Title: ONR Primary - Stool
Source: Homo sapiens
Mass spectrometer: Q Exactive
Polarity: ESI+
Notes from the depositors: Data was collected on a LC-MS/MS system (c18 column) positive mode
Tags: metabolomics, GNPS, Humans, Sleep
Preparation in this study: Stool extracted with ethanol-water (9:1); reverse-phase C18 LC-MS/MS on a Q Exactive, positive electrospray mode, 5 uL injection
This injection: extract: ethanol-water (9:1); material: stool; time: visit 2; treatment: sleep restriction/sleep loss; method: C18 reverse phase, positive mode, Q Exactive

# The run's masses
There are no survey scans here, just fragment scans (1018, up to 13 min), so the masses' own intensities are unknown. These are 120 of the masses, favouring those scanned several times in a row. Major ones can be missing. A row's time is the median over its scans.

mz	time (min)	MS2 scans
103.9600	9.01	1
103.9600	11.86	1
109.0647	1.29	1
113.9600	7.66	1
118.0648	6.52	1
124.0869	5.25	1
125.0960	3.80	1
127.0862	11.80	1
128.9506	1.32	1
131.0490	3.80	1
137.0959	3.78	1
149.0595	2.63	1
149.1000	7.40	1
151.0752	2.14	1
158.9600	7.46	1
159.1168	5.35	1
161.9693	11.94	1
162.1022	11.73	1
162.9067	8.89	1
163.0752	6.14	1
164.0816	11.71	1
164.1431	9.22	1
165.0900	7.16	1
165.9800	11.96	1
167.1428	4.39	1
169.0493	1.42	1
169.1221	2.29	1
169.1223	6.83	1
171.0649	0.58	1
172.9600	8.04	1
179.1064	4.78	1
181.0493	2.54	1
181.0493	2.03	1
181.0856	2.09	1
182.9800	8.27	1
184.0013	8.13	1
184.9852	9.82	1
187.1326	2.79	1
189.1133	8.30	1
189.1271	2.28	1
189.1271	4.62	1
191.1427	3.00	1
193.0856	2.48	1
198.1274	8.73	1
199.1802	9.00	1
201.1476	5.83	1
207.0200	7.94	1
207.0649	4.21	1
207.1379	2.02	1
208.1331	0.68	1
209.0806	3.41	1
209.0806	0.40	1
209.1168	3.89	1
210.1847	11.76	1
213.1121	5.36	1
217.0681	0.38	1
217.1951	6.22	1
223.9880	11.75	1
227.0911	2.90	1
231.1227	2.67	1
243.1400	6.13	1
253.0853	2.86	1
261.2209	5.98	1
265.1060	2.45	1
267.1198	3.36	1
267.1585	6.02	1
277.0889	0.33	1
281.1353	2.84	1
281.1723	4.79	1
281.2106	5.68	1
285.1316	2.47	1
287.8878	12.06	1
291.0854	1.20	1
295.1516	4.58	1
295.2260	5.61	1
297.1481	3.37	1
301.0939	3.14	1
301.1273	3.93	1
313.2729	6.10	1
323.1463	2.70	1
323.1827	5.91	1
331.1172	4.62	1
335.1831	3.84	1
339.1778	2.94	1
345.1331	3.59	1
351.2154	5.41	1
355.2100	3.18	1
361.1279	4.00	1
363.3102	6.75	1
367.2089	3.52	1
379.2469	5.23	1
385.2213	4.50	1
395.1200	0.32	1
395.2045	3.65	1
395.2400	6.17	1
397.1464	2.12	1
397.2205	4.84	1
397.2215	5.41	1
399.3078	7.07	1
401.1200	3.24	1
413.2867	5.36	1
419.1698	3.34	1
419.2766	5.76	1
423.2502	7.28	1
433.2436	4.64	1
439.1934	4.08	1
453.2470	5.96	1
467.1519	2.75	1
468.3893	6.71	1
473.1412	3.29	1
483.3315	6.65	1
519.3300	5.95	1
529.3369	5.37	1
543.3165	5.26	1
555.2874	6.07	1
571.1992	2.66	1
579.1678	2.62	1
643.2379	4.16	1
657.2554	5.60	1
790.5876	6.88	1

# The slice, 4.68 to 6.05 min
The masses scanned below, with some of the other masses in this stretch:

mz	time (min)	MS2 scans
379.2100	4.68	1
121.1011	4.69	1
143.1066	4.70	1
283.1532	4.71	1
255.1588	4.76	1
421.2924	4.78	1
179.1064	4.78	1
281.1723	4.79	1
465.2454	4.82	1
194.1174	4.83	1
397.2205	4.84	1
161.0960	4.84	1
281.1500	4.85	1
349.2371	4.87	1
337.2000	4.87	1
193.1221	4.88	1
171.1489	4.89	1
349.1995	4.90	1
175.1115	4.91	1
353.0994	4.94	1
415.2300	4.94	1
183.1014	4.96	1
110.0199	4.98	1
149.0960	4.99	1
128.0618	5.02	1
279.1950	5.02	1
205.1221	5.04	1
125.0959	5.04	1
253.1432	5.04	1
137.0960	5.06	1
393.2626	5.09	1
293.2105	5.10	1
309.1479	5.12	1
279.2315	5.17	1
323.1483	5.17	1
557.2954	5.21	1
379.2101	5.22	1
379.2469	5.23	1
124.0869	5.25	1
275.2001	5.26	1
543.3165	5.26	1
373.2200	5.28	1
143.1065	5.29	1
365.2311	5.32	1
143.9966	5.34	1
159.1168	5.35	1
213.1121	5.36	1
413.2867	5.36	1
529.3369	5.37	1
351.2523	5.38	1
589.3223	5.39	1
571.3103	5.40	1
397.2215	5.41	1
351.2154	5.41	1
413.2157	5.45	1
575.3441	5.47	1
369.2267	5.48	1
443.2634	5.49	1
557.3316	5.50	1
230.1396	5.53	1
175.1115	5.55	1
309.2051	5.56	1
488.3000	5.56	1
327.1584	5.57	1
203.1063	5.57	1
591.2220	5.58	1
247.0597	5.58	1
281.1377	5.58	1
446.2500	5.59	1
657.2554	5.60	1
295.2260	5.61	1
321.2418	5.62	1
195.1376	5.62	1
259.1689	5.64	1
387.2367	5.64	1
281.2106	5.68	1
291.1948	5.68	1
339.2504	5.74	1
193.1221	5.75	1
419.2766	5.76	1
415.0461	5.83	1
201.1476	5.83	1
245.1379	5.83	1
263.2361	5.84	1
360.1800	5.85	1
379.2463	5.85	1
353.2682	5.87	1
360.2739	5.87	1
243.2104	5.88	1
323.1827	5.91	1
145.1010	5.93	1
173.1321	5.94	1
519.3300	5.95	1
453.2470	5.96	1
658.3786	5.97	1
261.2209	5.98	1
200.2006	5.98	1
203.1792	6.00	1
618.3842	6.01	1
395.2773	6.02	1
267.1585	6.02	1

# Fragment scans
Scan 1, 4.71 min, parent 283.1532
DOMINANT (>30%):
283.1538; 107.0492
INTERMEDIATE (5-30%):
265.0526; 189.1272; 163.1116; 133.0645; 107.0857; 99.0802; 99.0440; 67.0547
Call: Ion formula probably C15H23O5+. Estimated probability 0.79.
Possible structures for C15H22O5 [M+H]+ (probability):
  6-[2-hydroxy-4-(2-hydroxyphenyl)butyl]oxane-3,4-diol, Oc1ccccc1CCC(O)CC1CC(O)C(O)CO1, p=0.06
  COC(CC1OC1C(O)COCc1ccccc1)OC, p=0.06
  none of these, p=0.88
Peak assignments:
  67.0547 C5H7+
  99.0440 C5H7O2+
  99.0802 C6H11O+
  107.0492 C7H7O+
  107.0857 C8H11+
  133.0645 C9H9O+
  163.1116 C11H15O+
  189.1272 C13H17O+ loss of C2H6O4
  283.1538 C15H23O5+ (precursor)

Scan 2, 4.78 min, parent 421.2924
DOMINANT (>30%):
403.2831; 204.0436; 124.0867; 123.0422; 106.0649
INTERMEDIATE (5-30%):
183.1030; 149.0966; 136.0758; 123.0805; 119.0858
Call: Losses from the precursor: H2O to 403.2831. Fragments with one fitting formula: 136.0758 C8H10NO+, 124.0867 C6H10N3+, 123.0805 C8H11O+, 119.0858 C9H11+, 106.0649 C7H8N+. Commonly read as 136.0758 (tyrosine immonium), though other structures fit. No confident formula. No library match.

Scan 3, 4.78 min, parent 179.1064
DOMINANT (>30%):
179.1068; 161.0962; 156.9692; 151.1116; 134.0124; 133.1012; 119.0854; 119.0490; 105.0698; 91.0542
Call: Likely formula C11H14O2 ([M+H]+, ion C11H15O2+). Estimated probability 0.73.
Possible structures (probability):
  Loliolide, CC1(C)CC(O)CC2(C)OC(=O)C=C12 as [M+H-H2O]+, p=0.19
  4a,7-dimethyl-6,8a-dihydro-5H-chromen-2-one, CC1=CC2OC(=O)C=CC2(C)CC1 as [M+H]+, p=0.04
  none of these, p=0.77
Peak assignments:
  91.0542 C7H7+ loss of C4H8O2
  105.0698 C8H9+ loss of C3H6O2
  119.0490 C8H7O+ loss of C3H8O
  119.0854 C9H11+ loss of C2H4O2
  133.1012 C10H13+ loss of CH2O2
  151.1116 C10H15O+ loss of CO
  161.0962 C11H13O+ loss of H2O
  179.1068 C11H15O2+ (precursor)

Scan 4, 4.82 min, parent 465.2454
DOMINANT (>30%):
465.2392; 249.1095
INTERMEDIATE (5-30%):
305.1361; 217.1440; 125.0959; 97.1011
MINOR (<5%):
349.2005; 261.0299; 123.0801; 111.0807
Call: Candidate ion formulas, none certain: C23H38NaO8+, score 0.52. If right, neutral C23H38O8, [M+Na]+. Under C23H38NaO8+: fragments: 349.2005 C20H29O5+, 305.1361 C15H22NaO5+, 249.1095 C12H18NaO4+, 217.1440 C11H21O4+, 125.0959 C8H13O+, 123.0801 C8H11O+, 111.0807 C7H11O+, 97.1011 C7H13+. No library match.

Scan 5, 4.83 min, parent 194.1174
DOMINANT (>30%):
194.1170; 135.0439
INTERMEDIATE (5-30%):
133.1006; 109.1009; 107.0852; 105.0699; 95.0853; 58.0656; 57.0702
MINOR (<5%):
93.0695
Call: Likely formula C11H16NO2 ([M]+, ion C11H16NO2+). Estimated probability 0.78.
Possible structures for C11H16NO2 [M]+ (probability):
  (4-carboxyphenyl)methyl-trimethylazanium, C[N+](C)(C)Cc1ccc(C(=O)O)cc1, p=0.46
  none of these, p=0.54
Peak assignments:
  57.0702 C4H9+
  58.0656 C3H8N+
  93.0695 C7H9+
  95.0853 C7H11+ loss of C4H5NO2
  105.0699 C8H9+ loss of C3H7NO2
  107.0852 C8H11+ loss of C3H5NO2
  109.1009 C8H13+ loss of C3H3NO2
  133.1006 C10H13+ loss of CH3NO2
  135.0439 C8H7O2+ loss of C3H9N
  194.1170 C11H16NO2+ (precursor)

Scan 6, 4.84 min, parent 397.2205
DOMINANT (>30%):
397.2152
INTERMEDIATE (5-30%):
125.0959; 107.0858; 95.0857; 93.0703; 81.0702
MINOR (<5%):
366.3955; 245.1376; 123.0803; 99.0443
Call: Fragments with one fitting formula: 125.0959 C8H13O+, 123.0803 C8H11O+, 107.0858 C8H11+, 99.0443 C5H7O2+, 95.0857 C7H11+, 93.0703 C7H9+, 81.0702 C6H9+. No confident formula. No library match.

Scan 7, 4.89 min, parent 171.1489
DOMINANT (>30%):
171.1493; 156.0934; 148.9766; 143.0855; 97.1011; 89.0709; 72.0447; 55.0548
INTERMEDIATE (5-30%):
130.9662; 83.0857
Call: Likely formula C9H18N2O ([M+H]+, ion C9H19N2O+). Estimated probability 0.86.
Possible structures for C9H18N2O [M+H]+ (probability):
  3-Cyclohexyl-1,1-dimethylurea, CN(C)C(=O)NC1CCCCC1, p=0.20
  none of these, p=0.80
Peak assignments:
  55.0548 C4H7+
  72.0447 C3H6NO+ loss of C6H13N
  83.0857 C6H11+ loss of C3H8N2O
  89.0709 C3H9N2O+ loss of C6H10
  97.1011 C7H13+ loss of C2H6N2O
  171.1493 C9H19N2O+ (precursor)

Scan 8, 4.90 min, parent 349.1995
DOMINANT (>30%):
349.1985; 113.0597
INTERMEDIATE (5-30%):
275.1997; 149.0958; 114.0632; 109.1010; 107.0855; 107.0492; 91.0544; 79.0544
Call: Losses from the precursor: C2H2O3 to 275.1997. Candidate ion formulas, none certain: C20H29O5+, score 0.84. Under C20H29O5+: fragments: 275.1997 C18H27O2+, 149.0958 C10H13O+, 113.0597 C6H9O2+, 109.1010 C8H13+, 107.0855 C8H11+, 107.0492 C7H7O+, 91.0544 C7H7+, 79.0544 C6H7+. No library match.

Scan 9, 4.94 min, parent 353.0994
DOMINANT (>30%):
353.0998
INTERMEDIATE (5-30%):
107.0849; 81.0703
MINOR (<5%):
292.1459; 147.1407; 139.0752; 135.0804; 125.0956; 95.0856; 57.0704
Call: Ion formula probably C18H18NaO6+. Estimated probability 0.52.
Peak assignments:
  57.0704 C4H9+
  81.0703 C6H9+
  95.0856 C7H11+
  107.0849 C8H11+
  125.0956 C8H13O+
  135.0804 C9H11O+
  139.0752 C8H11O2+
  353.0998 C18H18NaO6+ (precursor)

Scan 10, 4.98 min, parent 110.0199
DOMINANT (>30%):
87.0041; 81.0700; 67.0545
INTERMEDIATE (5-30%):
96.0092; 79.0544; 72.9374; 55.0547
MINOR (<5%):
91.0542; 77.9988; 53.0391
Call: Likely inorganic or metal-containing ion. This scan alone may not settle the call. Estimated probability 0.90.

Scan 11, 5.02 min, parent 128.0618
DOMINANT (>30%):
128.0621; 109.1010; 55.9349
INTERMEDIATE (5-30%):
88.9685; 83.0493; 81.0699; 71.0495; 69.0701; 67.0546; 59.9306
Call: Fragments with one fitting formula: 67.0546 C5H7+. No confident formula. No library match.

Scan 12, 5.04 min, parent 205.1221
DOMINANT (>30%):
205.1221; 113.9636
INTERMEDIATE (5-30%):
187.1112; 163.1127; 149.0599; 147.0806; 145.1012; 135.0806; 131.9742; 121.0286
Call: Ion formula C13H17O2+; adduct and structure open.

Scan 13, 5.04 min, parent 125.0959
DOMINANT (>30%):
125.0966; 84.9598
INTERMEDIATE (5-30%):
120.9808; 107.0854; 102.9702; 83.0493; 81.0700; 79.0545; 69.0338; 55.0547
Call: Likely formula C8H12O ([M+H]+, ion C8H13O+).

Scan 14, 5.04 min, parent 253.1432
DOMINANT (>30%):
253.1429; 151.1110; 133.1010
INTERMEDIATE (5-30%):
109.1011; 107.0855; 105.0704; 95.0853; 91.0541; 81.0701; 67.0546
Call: Ion formula C14H21O4+; adduct and structure open. Estimated probability 0.99.
Peak assignments:
  67.0546 C5H7+
  81.0701 C6H9+
  91.0541 C7H7+
  95.0853 C7H11+
  105.0704 C8H9+
  107.0855 C8H11+
  109.1011 C8H13+
  133.1010 C10H13+
  151.1110 C10H15O+
  253.1429 C14H21O4+ (precursor)

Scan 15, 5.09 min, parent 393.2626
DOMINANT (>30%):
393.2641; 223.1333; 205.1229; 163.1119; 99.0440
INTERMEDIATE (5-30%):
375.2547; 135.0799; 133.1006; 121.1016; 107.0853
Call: Ion formula C23H37O5+; adduct and structure open. This scan alone may not settle the call. Estimated probability 0.96.
Peak assignments:
  99.0440 C5H7O2+
  107.0853 C8H11+
  121.1016 C9H13+
  133.1006 C10H13+
  135.0799 C9H11O+
  163.1119 C11H15O+
  205.1229 C13H17O2+
  223.1333 C13H19O3+
  393.2641 C23H37O5+ (precursor)

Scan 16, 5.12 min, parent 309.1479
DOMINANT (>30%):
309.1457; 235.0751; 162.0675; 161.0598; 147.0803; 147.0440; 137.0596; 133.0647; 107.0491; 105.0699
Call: Candidate ion formulas, none certain: C20H21O3+, score 0.89. Under C20H21O3+: assigned ions: 235.0751 C16H11O2+, 161.0598 C10H9O2+, 147.0803 C10H11O+, 147.0440 C9H7O2+, 137.0596 C8H9O2+, 133.0647 C9H9O+, 107.0491 C7H7O+, 105.0699 C8H9+. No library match.

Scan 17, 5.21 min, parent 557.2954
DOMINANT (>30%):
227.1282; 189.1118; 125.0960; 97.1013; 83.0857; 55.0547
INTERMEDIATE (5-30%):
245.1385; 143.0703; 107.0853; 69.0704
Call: Ion formula C28H45O11+; adduct and structure open. Estimated probability 0.95.
Peak assignments:
  55.0547 C4H7+
  69.0704 C5H9+
  83.0857 C6H11+
  97.1013 C7H13+
  107.0853 C8H11+
  125.0960 C8H13O+
  143.0703 C7H11O3+
  189.1118 C9H17O4+
  227.1282 C12H19O4+
  245.1385 C12H21O5+

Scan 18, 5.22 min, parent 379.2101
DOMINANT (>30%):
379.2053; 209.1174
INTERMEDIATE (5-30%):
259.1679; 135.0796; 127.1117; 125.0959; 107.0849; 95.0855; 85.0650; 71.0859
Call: Fragments with one fitting formula: 127.1117 C8H15O+, 125.0959 C8H13O+, 95.0855 C7H11+, 85.0650 C5H9O+, 71.0859 C5H11+. No confident formula. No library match.

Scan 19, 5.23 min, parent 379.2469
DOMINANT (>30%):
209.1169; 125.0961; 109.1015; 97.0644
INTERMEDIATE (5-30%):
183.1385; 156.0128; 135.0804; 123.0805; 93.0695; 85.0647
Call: Candidate ion formulas, none certain: C22H35O5+, score 0.78. If right, neutral C22H34O5, [M+H]+. Under C22H35O5+: fragments: 209.1169 C12H17O3+, 183.1385 C11H19O2+, 135.0804 C9H11O+, 125.0961 C8H13O+, 123.0805 C8H11O+, 109.1015 C8H13+, 97.0644 C6H9O+, 93.0695 C7H9+, 85.0647 C5H9O+. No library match.

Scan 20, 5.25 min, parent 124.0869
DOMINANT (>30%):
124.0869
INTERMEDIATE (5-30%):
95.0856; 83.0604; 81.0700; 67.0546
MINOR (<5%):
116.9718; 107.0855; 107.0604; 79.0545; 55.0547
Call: Ion formula C6H10N3+; adduct and structure open.

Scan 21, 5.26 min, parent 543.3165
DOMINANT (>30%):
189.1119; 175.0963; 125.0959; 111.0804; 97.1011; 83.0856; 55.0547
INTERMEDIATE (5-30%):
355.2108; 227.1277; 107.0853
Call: Ion formula probably C28H47O10+. This scan alone may not settle the call. Estimated probability 0.86.
Peak assignments:
  55.0547 C4H7+
  83.0856 C6H11+
  97.1011 C7H13+
  107.0853 C8H11+
  111.0804 C7H11O+
  125.0959 C8H13O+
  175.0963 C8H15O4+
  189.1119 C9H17O4+
  227.1277 C12H19O4+
  355.2108 C19H31O6+

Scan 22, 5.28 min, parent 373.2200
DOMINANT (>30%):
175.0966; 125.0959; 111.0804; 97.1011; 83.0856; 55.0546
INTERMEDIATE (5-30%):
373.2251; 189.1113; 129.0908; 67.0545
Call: Ion formula probably C19H33O7+. Estimated probability 0.88.
Peak assignments:
  55.0546 C4H7+
  67.0545 C5H7+
  83.0856 C6H11+
  97.1011 C7H13+
  111.0804 C7H11O+
  125.0959 C8H13O+
  129.0908 C7H13O2+
  175.0966 C8H15O4+
  189.1113 C9H17O4+
  373.2251 C19H33O7+ (precursor)

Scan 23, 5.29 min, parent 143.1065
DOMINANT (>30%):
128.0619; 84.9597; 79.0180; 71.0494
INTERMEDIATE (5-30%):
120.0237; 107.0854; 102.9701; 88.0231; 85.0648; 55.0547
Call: Ion formula C8H15O2+; adduct and structure open. Much of the strong signal is not assigned to this ion.

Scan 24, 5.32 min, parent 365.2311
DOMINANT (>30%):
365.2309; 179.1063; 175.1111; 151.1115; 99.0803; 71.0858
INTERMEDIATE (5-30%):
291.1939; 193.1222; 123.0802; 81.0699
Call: Ion formula probably C21H33O5+. This scan alone may not settle the call. Estimated probability 0.82.
Peak assignments:
  71.0858 C5H11+
  81.0699 C6H9+
  99.0803 C6H11O+
  123.0802 C8H11O+
  151.1115 C10H15O+
  175.1111 C12H15O+
  179.1063 C11H15O2+
  193.1222 C12H17O2+
  365.2309 C21H33O5+ (precursor)

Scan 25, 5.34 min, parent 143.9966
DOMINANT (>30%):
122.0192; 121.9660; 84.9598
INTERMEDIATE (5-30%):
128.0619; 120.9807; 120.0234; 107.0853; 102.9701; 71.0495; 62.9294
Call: Likely inorganic or metal-containing ion. Estimated probability 0.80.

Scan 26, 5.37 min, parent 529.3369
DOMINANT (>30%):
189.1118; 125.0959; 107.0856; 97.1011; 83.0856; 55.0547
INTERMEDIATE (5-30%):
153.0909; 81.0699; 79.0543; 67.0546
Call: Candidate ion formulas, none certain: C28H49O9+, score 0.76; C25H51N2NaO6P+, score 0.12. If right, neutral C28H48O9, [M+H]+. Under C28H49O9+: fragment formulas: 189.1118 C9H17O4+, 153.0909 C9H13O2+, 125.0959 C8H13O+, 107.0856 C8H11+, 97.1011 C7H13+, 83.0856 C6H11+, 81.0699 C6H9+, 79.0543 C6H7+, 67.0546 C5H7+, 55.0547 C4H7+. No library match.

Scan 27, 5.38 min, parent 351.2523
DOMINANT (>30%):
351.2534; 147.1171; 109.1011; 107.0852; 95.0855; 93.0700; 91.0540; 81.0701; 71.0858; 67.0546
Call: Ion formula C21H35O4+; adduct and structure open. Estimated probability 1.00.
Peak assignments:
  67.0546 C5H7+
  71.0858 C5H11+
  81.0701 C6H9+
  91.0540 C7H7+
  93.0700 C7H9+
  95.0855 C7H11+
  107.0852 C8H11+
  109.1011 C8H13+
  147.1171 C11H15+
  351.2534 C21H35O4+ (precursor)

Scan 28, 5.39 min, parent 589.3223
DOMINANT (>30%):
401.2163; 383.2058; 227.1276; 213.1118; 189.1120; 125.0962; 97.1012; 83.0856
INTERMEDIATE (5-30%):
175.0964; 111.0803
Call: Ion formula probably C29H49O12+.
Peak assignments:
  83.0856 C6H11+
  97.1012 C7H13+
  111.0803 C7H11O+
  125.0962 C8H13O+
  175.0964 C8H15O4+
  189.1120 C9H17O4+
  213.1118 C11H17O4+
  227.1276 C12H19O4+
  383.2058 C20H31O7+
  401.2163 C20H33O8+

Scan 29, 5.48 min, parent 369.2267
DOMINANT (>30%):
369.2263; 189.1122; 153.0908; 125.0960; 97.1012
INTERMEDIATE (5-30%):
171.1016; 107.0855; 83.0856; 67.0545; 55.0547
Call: Ion formula C20H33O6+; adduct and structure open. Estimated probability 0.98.
Peak assignments:
  55.0547 C4H7+
  67.0545 C5H7+
  83.0856 C6H11+
  97.1012 C7H13+
  107.0855 C8H11+
  125.0960 C8H13O+
  153.0908 C9H13O2+
  171.1016 C9H15O3+
  189.1122 C9H17O4+
  369.2263 C20H33O6+ (precursor)

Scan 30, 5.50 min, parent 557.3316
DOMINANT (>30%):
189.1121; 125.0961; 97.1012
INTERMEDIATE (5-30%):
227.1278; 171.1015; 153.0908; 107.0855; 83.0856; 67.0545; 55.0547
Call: Ion formula C29H49O10+; adduct and structure open. Estimated probability 0.91.
Peak assignments:
  55.0547 C4H7+
  67.0545 C5H7+
  83.0856 C6H11+
  97.1012 C7H13+
  107.0855 C8H11+
  125.0961 C8H13O+
  153.0908 C9H13O2+
  171.1015 C9H15O3+
  189.1121 C9H17O4+
  227.1278 C12H19O4+

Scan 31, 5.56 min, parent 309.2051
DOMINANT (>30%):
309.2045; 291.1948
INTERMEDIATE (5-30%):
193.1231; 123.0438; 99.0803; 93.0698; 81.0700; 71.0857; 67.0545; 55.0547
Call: Likely formula C18H28O4 ([M+H]+, ion C18H29O4+). Estimated probability 0.77.
Peak assignments:
  55.0547 C4H7+
  67.0545 C5H7+
  71.0857 C5H11+
  81.0700 C6H9+
  93.0698 C7H9+
  99.0803 C6H11O+
  123.0438 C7H7O2+
  193.1231 C12H17O2+
  291.1948 C18H27O3+ loss of H2O
  309.2045 C18H29O4+ (precursor)

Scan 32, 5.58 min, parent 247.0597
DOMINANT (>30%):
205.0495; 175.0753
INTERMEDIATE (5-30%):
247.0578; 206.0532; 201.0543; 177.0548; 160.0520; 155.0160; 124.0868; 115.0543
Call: Ion formula C13H11O5+; adduct and structure open. Estimated probability 1.00.
Peak assignments:
  115.0543 C9H7+
  160.0520 C10H8O2+•
  175.0753 C11H11O2+ loss of C2O3
  177.0548 C10H9O3+ loss of C3H2O2
  201.0543 C12H9O3+ loss of CH2O2
  205.0495 C11H9O4+ loss of C2H2O
  247.0578 C13H11O5+ (precursor)

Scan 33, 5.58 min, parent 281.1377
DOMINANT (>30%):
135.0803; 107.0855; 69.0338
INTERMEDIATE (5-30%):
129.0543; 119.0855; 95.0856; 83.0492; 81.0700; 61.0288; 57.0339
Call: Ion formula C15H21O5+; adduct and structure open. Estimated probability 1.00.
Possible structures for C15H22O6 [M+H-H2O]+ (probability):
  Cc1ccc(C2OC(CO)C(O)C(C(O)CO)O2)cc1C, p=0.27
  Cc1ccc(C2OCC(O)C(C(O)C(O)CO)O2)cc1C, p=0.09
  Cc1ccc(C2OCC(O)C(C(O)C(O)CO)O2)c(C)c1, p=0.07
  none of these, p=0.57
Peak assignments:
  57.0339 C3H5O+
  61.0288 C2H5O2+
  69.0338 C4H5O+
  81.0700 C6H9+
  83.0492 C5H7O+
  95.0856 C7H11+
  107.0855 C8H11+
  119.0855 C9H11+
  129.0543 C6H9O3+
  135.0803 C9H11O+

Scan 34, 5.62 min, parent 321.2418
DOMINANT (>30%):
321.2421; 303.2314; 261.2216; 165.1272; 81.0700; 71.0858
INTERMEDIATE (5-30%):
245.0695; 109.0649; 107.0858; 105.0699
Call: Ion formula C20H33O3+; adduct and structure open. Estimated probability 1.00.
Peak assignments:
  71.0858 C5H11+
  81.0700 C6H9+
  105.0699 C8H9+
  107.0858 C8H11+
  109.0649 C7H9O+
  165.1272 C11H17O+
  261.2216 C18H29O+ loss of C2H4O2
  303.2314 C20H31O2+ loss of H2O
  321.2421 C20H33O3+ (precursor)

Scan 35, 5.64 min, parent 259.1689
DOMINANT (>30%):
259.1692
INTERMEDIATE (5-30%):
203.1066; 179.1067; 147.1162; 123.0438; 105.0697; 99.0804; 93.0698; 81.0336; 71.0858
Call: Ion formula C17H23O2+; adduct and structure open. Estimated probability 0.98.
Peak assignments:
  71.0858 C5H11+
  81.0336 C5H5O+
  93.0698 C7H9+
  99.0804 C6H11O+
  105.0697 C8H9+
  123.0438 C7H7O2+
  147.1162 C11H15+
  179.1067 C11H15O2+ loss of C6H8
  203.1066 C13H15O2+ loss of C4H8
  259.1692 C17H23O2+ (precursor)

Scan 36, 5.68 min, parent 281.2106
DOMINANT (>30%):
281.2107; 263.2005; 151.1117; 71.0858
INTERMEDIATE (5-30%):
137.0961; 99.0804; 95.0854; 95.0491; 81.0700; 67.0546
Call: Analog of FA 18:3;O; mass difference -14.0157, -CH2. 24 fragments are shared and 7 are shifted. Likely C17H28O3, observed as [M+H]+. The scaffold is a hypothesis.
Peak assignments:
  67.0546 C5H7+
  71.0858 C5H11+
  81.0700 C6H9+
  95.0491 C6H7O+
  95.0854 C7H11+
  99.0804 C6H11O+
  137.0961 C9H13O+
  151.1117 C10H15O+
  263.2005 C17H27O2+ loss of H2O
  281.2107 C17H29O3+ (precursor)

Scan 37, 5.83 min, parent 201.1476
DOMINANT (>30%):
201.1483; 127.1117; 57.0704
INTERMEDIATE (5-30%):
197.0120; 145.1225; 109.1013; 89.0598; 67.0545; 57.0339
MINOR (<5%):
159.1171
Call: Ion formula C11H21O3+; adduct and structure open. Estimated probability 1.00.
Peak assignments:
  57.0339 C3H5O+
  57.0704 C4H9+
  67.0545 C5H7+
  109.1013 C8H13+ loss of C3H8O3
  127.1117 C8H15O+ loss of C3H6O2
  145.1225 C8H17O2+ loss of C3H4O
  201.1483 C11H21O3+ (precursor)

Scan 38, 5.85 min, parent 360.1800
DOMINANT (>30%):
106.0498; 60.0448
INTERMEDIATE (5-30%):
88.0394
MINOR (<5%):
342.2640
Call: Formula only (level 4): ion C20H26NO5+; adduct uncertain.
Peak assignments:
  60.0448 C2H6NO+
  88.0394 C3H6NO2+
  106.0498 C3H8NO3+

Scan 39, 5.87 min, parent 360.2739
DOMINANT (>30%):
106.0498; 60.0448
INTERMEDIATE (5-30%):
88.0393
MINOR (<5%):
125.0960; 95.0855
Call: Likely formula C19H37NO5 ([M+H]+, ion C19H38NO5+). Estimated probability 0.99. Likely class: Carboxylic acids and derivatives.
Possible structures for C19H37NO5 [M+H]+ (probability):
  O=C(CCCCCCCCCCCCCCCO)NC(CO)C(=O)O (in silico), p=0.10
  3-hydroxyhexadecanoyl serine, CCCCCCCCCCCCCC(O)CC(=O)NC(CO)C(=O)O (in silico), p=0.04
  none of these, p=0.86
Peak assignments:
  60.0448 C2H6NO+
  88.0393 C3H6NO2+
  106.0498 C3H8NO3+

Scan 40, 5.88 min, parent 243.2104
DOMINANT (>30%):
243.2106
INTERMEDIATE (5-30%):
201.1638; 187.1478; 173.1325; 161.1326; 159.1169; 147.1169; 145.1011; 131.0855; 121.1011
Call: Ion formula C18H27+; adduct and structure open. Estimated probability 1.00.
Peak assignments:
  121.1011 C9H13+
  131.0855 C10H11+
  145.1011 C11H13+ loss of C7H14
  147.1169 C11H15+ loss of C7H12
  159.1169 C12H15+ loss of C6H12
  161.1326 C12H17+ loss of C6H10
  173.1325 C13H17+ loss of C5H10
  187.1478 C14H19+ loss of C4H8
  201.1638 C15H21+ loss of C3H6
  243.2106 C18H27+ (precursor)

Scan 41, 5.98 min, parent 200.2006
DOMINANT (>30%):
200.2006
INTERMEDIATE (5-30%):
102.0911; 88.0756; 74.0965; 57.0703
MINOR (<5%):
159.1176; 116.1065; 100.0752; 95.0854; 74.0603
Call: Likely formula C12H25NO ([M+H]+, ion C12H26NO+). Estimated probability 0.97. Likely class: Fatty Acyls.
Possible structures for C12H25NO [M+H]+ (probability):
  Dodecanamide, CCCCCCCCCCCC(N)=O, p=0.38
  N,N-Dimethyldecanamide, CCCCCCCCCC(=O)N(C)C, p=0.06
  none of these, p=0.56
Peak assignments:
  57.0703 C4H9+
  74.0603 C3H8NO+
  74.0965 C4H12N+
  88.0756 C4H10NO+
  95.0854 C7H11+
  100.0752 C5H10NO+
  102.0911 C5H12NO+ loss of C7H14
  116.1065 C6H14NO+ loss of C6H12
  200.2006 C12H26NO+ (precursor)

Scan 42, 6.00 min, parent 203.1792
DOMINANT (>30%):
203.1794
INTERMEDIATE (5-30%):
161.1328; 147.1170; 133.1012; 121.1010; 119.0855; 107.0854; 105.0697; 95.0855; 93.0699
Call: Ion formula C15H23+; adduct and structure open. Estimated probability 1.00.
Peak assignments:
  93.0699 C7H9+
  95.0855 C7H11+
  105.0697 C8H9+ loss of C7H14
  107.0854 C8H11+ loss of C7H12
  119.0855 C9H11+ loss of C6H12
  121.1010 C9H13+ loss of C6H10
  133.1012 C10H13+ loss of C5H10
  147.1170 C11H15+ loss of C4H8
  161.1328 C12H17+ loss of C3H6
  203.1794 C15H23+ (precursor)

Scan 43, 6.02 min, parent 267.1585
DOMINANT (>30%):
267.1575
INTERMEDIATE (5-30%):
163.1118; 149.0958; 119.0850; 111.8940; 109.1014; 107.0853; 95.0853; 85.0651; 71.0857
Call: Ion formula C15H23O4+; adduct and structure open. Estimated probability 0.99.
Possible structures for C15H22O4 [M+H]+ (probability):
  CC1=COC2OC3(C)CCC4C(C)CCC1C24OO3, p=0.24
  Deoxyartemisinin, CC1CCC2C(C)C(=O)OC3OC4(C)CCC1C32O4, p=0.06
  none of these, p=0.70
Peak assignments:
  71.0857 C5H11+
  85.0651 C5H9O+
  95.0853 C7H11+
  107.0853 C8H11+
  109.1014 C8H13+
  119.0850 C9H11+
  149.0958 C10H13O+
  163.1118 C11H15O+
  267.1575 C15H23O4+ (precursor)

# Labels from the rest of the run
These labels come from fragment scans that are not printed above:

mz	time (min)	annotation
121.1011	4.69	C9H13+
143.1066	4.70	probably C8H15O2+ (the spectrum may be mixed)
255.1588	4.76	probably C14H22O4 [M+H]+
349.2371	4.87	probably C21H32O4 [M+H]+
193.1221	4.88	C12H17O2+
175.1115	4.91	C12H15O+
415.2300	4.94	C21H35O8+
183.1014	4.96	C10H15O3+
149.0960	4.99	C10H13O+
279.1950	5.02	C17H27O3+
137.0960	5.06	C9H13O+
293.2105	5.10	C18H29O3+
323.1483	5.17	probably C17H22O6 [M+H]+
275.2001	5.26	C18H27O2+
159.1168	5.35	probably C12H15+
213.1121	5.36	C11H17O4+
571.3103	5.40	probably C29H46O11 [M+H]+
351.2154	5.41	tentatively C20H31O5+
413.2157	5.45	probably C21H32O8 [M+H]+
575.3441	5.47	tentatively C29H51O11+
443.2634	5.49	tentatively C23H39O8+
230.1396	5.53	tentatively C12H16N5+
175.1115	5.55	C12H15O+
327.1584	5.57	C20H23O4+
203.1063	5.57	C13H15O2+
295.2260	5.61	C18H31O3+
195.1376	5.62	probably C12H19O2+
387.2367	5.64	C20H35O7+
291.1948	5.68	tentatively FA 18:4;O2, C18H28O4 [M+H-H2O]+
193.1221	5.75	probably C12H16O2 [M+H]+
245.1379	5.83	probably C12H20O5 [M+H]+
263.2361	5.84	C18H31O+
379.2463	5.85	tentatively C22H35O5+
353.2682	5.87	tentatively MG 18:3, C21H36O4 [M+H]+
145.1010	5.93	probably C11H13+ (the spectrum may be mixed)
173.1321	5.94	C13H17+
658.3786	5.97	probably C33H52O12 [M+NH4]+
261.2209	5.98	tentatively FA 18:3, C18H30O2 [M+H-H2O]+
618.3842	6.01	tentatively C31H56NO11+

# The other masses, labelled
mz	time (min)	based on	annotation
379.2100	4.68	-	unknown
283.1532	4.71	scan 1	tentatively C15H23O5+
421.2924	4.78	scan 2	unknown
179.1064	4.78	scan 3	probably C11H14O2 [M+H]+
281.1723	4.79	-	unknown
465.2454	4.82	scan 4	unknown
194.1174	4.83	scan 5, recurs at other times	probably C11H16NO2 [M]+ (perhaps background, or a peak's tail)
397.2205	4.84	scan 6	unknown
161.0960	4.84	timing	probably [M+H-H2O]+ of the molecule that gives 179.1064 (C11H14O2)
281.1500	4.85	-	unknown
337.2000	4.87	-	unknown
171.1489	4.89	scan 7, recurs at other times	probably C9H18N2O [M+H]+ (perhaps background, or a peak's tail)
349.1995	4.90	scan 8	unknown
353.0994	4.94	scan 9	tentatively C18H18NaO6+
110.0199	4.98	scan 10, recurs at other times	probably an inorganic or metal-containing ion (perhaps background, or a peak's tail)
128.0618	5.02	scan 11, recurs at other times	unknown (perhaps background, or a peak's tail)
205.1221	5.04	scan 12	probably C13H17O2+
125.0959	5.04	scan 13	probably C8H12O [M+H]+
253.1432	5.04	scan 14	C14H21O4+
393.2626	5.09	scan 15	probably C23H37O5+
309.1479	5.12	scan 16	unknown
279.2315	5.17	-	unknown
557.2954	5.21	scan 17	C28H45O11+
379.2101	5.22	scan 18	unknown
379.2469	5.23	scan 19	unknown
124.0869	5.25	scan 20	probably C6H10N3+
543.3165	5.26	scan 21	tentatively C28H47O10+
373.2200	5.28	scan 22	tentatively C19H33O7+
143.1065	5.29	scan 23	probably C8H15O2+ (the spectrum may be mixed)
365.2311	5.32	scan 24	tentatively C21H33O5+
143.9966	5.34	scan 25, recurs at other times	probably an inorganic or metal-containing ion (perhaps background, or a peak's tail)
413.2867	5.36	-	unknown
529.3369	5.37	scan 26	unknown
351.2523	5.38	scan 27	C21H35O4+
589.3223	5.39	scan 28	tentatively C29H49O12+
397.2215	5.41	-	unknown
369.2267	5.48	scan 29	C20H33O6+
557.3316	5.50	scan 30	C29H49O10+
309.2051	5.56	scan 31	probably C18H28O4 [M+H]+
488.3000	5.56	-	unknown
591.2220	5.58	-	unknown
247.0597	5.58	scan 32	C13H11O5+
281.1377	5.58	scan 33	C15H21O5+
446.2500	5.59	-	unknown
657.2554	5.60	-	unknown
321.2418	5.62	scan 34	C20H33O3+
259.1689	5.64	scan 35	C17H23O2+
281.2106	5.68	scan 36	probably C17H28O3 [M+H]+
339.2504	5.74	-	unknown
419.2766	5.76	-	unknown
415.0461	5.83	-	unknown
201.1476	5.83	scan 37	C11H21O3+
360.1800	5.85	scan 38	C20H26NO5+
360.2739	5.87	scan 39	probably C19H37NO5 [M+H]+
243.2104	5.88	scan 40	C18H27+
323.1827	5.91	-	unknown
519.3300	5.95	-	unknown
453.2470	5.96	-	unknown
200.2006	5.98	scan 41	probably C12H25NO [M+H]+
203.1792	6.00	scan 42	C15H23+
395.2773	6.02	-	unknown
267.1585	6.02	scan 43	C15H23O4+

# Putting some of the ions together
- At 4.78 min, 2 masses probably come from one molecule, C11H14O2: 179.1064 [M+H]+ and 161.0960 [M+H-H2O]+.